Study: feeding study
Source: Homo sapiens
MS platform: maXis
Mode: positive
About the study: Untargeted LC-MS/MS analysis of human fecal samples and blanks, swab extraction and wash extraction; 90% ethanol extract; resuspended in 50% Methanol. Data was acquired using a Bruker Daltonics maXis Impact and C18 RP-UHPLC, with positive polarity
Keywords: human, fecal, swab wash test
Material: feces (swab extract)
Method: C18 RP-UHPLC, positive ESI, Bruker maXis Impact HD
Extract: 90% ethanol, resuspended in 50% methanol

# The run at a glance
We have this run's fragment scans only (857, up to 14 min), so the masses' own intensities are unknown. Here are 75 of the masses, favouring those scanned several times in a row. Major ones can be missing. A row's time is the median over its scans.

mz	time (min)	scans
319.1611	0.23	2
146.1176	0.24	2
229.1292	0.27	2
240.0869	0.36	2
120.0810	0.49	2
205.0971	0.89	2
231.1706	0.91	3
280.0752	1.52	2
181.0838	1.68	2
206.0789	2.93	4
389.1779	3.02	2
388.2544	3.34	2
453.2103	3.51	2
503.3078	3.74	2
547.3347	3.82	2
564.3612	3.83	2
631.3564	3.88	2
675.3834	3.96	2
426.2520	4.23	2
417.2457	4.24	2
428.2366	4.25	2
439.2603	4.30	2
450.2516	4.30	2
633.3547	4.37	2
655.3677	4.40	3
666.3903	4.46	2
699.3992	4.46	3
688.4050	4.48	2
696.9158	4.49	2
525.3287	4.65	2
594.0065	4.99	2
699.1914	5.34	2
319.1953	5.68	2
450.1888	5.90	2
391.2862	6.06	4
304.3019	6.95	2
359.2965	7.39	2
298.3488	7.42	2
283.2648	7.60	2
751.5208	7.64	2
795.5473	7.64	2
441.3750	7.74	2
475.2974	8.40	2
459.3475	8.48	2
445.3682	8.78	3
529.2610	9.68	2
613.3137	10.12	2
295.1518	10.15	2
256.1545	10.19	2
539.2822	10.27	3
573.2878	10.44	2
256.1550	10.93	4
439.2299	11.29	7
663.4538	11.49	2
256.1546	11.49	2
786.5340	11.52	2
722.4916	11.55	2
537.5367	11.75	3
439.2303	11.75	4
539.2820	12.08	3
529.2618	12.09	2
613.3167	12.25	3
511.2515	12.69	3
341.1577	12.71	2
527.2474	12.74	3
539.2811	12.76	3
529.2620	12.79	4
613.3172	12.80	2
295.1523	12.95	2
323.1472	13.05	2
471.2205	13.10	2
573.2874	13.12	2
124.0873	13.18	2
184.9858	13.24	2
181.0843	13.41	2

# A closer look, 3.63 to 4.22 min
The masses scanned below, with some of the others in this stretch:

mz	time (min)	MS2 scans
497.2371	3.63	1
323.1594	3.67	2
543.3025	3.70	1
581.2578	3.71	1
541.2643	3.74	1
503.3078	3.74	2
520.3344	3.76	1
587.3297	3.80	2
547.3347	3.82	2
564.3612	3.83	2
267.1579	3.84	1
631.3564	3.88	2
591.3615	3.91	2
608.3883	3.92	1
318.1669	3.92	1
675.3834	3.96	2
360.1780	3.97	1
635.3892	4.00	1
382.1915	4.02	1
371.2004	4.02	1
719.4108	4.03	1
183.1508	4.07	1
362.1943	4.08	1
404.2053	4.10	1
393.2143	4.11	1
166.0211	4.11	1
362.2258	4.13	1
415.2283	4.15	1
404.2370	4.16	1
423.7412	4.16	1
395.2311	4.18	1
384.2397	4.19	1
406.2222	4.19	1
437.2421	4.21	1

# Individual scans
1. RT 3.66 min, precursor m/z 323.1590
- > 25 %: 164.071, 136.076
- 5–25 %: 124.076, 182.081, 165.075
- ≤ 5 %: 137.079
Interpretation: Best ion formula, uncertain: C16H23N2O5+. Estimated probability 0.51.
Annotated peaks:
  182.081 C9H12NO3+
  164.071 C9H10NO2+
  136.076 C8H10NO+
  124.076 C7H10NO+

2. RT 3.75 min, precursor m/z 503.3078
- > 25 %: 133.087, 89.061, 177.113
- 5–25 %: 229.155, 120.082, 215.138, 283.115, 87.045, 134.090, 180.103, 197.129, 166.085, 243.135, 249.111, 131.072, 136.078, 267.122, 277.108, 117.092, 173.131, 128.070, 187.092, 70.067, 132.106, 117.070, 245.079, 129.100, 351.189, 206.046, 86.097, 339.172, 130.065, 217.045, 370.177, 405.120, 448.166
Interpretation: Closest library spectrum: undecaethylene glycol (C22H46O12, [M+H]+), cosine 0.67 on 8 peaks; too weak to name it. Fragments with one fitting formula: 89.061 C4H9O2+, 87.045 C4H7O2+, 86.097 C5H12N+, 70.067 C4H8N+. Often a marker: 89.061 (polyethylene glycol unit); isomers are possible.

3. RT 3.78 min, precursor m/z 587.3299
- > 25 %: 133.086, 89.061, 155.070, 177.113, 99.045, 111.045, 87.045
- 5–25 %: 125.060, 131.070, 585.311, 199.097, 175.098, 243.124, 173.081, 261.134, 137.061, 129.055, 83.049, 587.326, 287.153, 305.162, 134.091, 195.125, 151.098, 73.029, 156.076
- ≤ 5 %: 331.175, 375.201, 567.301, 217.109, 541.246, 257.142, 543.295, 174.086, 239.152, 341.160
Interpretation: Best ion formula, uncertain: C26H51O14+. Estimated probability 0.73.
Annotated peaks:
  587.326 C26H51O14+ precursor
  305.162 C14H25O7+
  287.153 C14H23O6+
  261.134 C12H21O6+
  243.124 C12H19O5+
  199.097 C10H15O4+
  195.125 C8H19O5+
  177.113 C8H17O4+
  175.098 C8H15O4+
  173.081 C8H13O4+
  155.070 C8H11O3+
  151.098 C6H15O4+
  137.061 C8H9O2+
  133.086 C6H13O3+
  131.070 C6H11O3+
  129.055 C6H9O3+
  125.060 C7H9O2+
  111.045 C6H7O2+
  99.045 C5H7O2+
  89.061 C4H9O2+
  87.045 C4H7O2+
  83.049 C5H7O+
  73.029 C3H5O2+

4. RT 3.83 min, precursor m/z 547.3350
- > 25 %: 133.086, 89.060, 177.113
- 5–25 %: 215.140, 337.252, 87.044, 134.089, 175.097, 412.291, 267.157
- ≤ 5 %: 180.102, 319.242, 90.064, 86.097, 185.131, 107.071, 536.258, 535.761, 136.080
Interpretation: Likely dodecaethylene glycol, OCCOCCOCCOCCOCCOCCOCCOCCOCCOCCOCCOCCO (C24H50O13, [M+H]+). Estimated probability 0.73. Likely class: Organooxygen compounds.
Annotated peaks:
  177.113 C8H17O4+ from *CCOCCOCCOCCO
  175.097 C8H15O4+
  133.086 C6H13O3+ from *CCOCCOCCO
  89.060 C4H9O2+ from *CCOCCO
  87.044 C4H7O2+
Chance of each structure for C24H50O13 [M+H]+:
  dodecaethylene glycol, OCCOCCOCCOCCOCCOCCOCCOCCOCCOCCOCCOCCO: 73%
  none of these: 27%

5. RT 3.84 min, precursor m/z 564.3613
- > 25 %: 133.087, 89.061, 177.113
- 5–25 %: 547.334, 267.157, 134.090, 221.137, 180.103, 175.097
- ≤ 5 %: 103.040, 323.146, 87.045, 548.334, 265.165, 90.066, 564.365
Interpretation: Appears at about the same time as scan 4, and together they fit one molecule, C24H50O13, as [M+H]+ there and [M+NH4]+ here. Tentative: dodecaethylene glycol (C24H50O13, [M+NH4]+), OCCOCCOCCOCCOCCOCCOCCOCCOCCOCCOCCOCCO, or a close isomer. Belongs to Organic oxygen compounds / Organooxygen compounds.
Annotated peaks:
  564.365 C24H54NO13+ precursor
  548.334 C23H50NO13+
  547.334 C24H51O13+
  265.165 C12H25O6+
  221.137 C10H21O5+
  177.113 C8H17O4+
  175.097 C8H15O4+
  133.087 C6H13O3+
  89.061 C4H9O2+
  87.045 C4H7O2+

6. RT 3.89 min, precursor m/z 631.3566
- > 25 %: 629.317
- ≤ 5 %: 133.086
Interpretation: Best ion formula, uncertain: C28H55O15+. A better scan would help confirm this. Some main peaks are unassigned, so the spectrum may be mixed.

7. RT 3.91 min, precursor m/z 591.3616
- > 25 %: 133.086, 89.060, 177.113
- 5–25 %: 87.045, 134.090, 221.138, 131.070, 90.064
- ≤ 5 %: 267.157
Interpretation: Putatively HO-PEG13-OH (C26H54O14, [M+H]+): OCCOCCOCCOCCOCCOCCOCCOCCOCCOCCOCCOCCOCCO.
Annotated peaks:
  221.138 C10H21O5+ from *CCOCCOCCOCCOCCO
  177.113 C8H17O4+ from *CCOCCOCCOCCO
  133.086 C6H13O3+ from *CCOCCOCCO
  131.070 C6H11O3+
  89.060 C4H9O2+ from *CCOCCO
  87.045 C4H7O2+

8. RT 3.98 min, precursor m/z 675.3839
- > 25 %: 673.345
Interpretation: Best ion formula, uncertain: C30H59O16+. This ion alone may not settle the call. Some main peaks are unassigned, so the spectrum may be mixed.

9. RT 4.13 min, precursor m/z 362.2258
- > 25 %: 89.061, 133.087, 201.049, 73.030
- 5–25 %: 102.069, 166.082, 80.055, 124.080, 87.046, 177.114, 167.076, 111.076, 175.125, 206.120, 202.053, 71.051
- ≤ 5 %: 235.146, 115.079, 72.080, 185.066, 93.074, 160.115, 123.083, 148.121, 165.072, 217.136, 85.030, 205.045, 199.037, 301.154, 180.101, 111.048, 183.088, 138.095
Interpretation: Fragments with one fitting formula: 89.061 C4H9O2+, 87.046 C4H7O2+, 73.030 C3H5O2+. Often a marker: 89.061 (polyethylene glycol unit); isomers are possible.

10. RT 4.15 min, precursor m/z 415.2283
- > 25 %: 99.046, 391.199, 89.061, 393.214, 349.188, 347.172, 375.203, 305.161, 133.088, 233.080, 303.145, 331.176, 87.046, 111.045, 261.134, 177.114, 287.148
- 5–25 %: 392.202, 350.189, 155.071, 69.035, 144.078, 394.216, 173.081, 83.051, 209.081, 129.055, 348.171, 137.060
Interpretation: Fragments with one fitting formula: 89.061 C4H9O2+, 87.046 C4H7O2+. Often a marker: 89.061 (polyethylene glycol unit); isomers are possible.

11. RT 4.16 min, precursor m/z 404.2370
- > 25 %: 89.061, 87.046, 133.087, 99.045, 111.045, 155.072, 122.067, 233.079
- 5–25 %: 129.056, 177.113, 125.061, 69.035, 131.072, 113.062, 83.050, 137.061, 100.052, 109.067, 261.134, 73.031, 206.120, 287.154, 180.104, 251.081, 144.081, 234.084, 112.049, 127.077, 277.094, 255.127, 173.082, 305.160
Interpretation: Fragments with one fitting formula: 89.061 C4H9O2+, 87.046 C4H7O2+, 73.031 C3H5O2+. Often a marker: 89.061 (polyethylene glycol unit); isomers are possible.

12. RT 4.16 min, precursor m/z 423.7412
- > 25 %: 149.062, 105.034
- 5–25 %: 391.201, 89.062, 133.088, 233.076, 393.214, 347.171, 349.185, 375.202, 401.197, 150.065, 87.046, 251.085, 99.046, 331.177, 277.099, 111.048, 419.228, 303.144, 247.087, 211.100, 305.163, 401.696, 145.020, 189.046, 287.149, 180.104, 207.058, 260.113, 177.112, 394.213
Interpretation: Fragments with one fitting formula: 89.062 C4H9O2+, 87.046 C4H7O2+. Often a marker: 89.062 (polyethylene glycol unit); isomers are possible.

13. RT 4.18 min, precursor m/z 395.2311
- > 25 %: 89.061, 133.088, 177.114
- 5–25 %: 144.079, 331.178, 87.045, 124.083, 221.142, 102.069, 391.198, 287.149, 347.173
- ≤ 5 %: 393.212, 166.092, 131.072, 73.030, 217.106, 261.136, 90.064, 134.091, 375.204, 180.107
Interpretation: Reads as magnesium adduct ion (MgC18H33N3O5+). Estimated probability 0.52.

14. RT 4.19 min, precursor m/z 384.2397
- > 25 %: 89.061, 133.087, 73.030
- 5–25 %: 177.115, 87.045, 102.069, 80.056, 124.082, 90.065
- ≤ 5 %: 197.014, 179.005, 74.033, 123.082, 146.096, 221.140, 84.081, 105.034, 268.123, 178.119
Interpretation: Fragments with one fitting formula: 89.061 C4H9O2+, 87.045 C4H7O2+, 73.030 C3H5O2+. Often a marker: 89.061 (polyethylene glycol unit); isomers are possible.

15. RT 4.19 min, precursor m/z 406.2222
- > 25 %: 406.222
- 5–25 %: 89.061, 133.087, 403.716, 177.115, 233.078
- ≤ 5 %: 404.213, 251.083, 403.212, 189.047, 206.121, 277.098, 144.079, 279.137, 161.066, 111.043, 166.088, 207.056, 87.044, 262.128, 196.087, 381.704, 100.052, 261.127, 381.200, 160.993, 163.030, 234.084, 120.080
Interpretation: Best ion formula, uncertain: C22H32NO6+. This ion alone may not settle the call. Estimated probability 0.51.
Annotated peaks:
  406.222 C22H32NO6+ precursor
  279.137 C19H19O2+
  262.128 C11H20NO6+
  261.127 C19H17O+
  206.121 C12H16NO2+
  166.088 C9H12NO2+
  120.080 C8H10N+
  111.043 C6H7O2+
  87.044 C4H7O2+

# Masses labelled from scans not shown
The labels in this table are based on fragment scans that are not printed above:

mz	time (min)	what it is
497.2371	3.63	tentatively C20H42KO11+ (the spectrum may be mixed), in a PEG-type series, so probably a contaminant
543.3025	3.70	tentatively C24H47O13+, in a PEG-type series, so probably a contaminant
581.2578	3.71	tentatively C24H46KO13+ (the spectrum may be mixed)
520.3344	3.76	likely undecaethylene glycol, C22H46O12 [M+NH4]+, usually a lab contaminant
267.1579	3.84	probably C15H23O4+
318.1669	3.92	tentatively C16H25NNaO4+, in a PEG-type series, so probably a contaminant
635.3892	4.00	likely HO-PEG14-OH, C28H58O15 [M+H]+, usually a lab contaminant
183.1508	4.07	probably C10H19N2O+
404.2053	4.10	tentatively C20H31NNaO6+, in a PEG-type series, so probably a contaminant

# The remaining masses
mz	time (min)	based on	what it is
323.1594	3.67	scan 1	tentatively C16H23N2O5+
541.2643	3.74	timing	probably [M+K]+ of the molecule that gives 520.3344 (likely undecaethylene glycol), usually a lab contaminant
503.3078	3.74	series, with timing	probably [M+H]+ of the molecule that gives 520.3344 (likely undecaethylene glycol), usually a lab contaminant
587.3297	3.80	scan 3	tentatively C26H51O14+, in a PEG-type series, so probably a contaminant
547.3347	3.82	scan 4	likely dodecaethylene glycol, C24H50O13 [M+H]+, usually a lab contaminant
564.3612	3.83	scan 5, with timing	probably [M+NH4]+ of the molecule that gives 547.3347 (likely dodecaethylene glycol), usually a lab contaminant
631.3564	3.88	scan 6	tentatively C28H55O15+ (the spectrum may be mixed), in a PEG-type series, so probably a contaminant
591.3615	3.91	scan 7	putatively HO-PEG13-OH, C26H54O14 [M+H]+, usually a lab contaminant
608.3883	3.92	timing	probably [M+NH4]+ of the molecule that gives 591.3615 (putatively HO-PEG13-OH), usually a lab contaminant
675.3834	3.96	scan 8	tentatively C30H59O16+ (the spectrum may be mixed), in a PEG-type series, so probably a contaminant
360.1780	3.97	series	probably a PEG-type polymer or detergent, one of a series 44.026 Da apart in neutral mass
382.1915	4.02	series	probably a PEG-type polymer or detergent, one of a series 44.026 Da apart in neutral mass
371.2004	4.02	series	probably a PEG-type polymer or detergent, one of a series 44.026 Da apart in neutral mass
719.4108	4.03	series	probably a PEG-type polymer or detergent, one of a series 44.026 Da apart in neutral mass
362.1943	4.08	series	probably a PEG-type polymer or detergent, one of a series 44.026 Da apart in neutral mass
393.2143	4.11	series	probably a PEG-type polymer or detergent, one of a series 44.026 Da apart in neutral mass
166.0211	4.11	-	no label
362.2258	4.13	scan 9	no label
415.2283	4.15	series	probably a PEG-type polymer or detergent, one of a series 44.026 Da apart in neutral mass
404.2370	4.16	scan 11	no label
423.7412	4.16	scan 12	no label
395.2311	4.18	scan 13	probably a magnesium adduct ion, in a PEG-type series, so probably a contaminant
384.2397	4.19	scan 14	no label
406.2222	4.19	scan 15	tentatively C22H32NO6+, in a PEG-type series, so probably a contaminant
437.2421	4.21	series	probably a PEG-type polymer or detergent, one of a series 44.026 Da apart in neutral mass

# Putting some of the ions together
- At 3.76 min, 3 masses probably come from one molecule, likely undecaethylene glycol (C22H46O12), usually a lab contaminant: 520.3344 [M+NH4]+, 503.3078 [M+H]+ and 541.2643 [M+K]+.
- At 3.82 min, 2 masses probably come from one molecule, likely dodecaethylene glycol (C24H50O13), usually a lab contaminant: 547.3347 [M+H]+ and 564.3612 [M+NH4]+.
- At 3.91 min, 2 masses probably come from one molecule, putatively HO-PEG13-OH (C26H54O14), usually a lab contaminant: 591.3615 [M+H]+ and 608.3883 [M+NH4]+.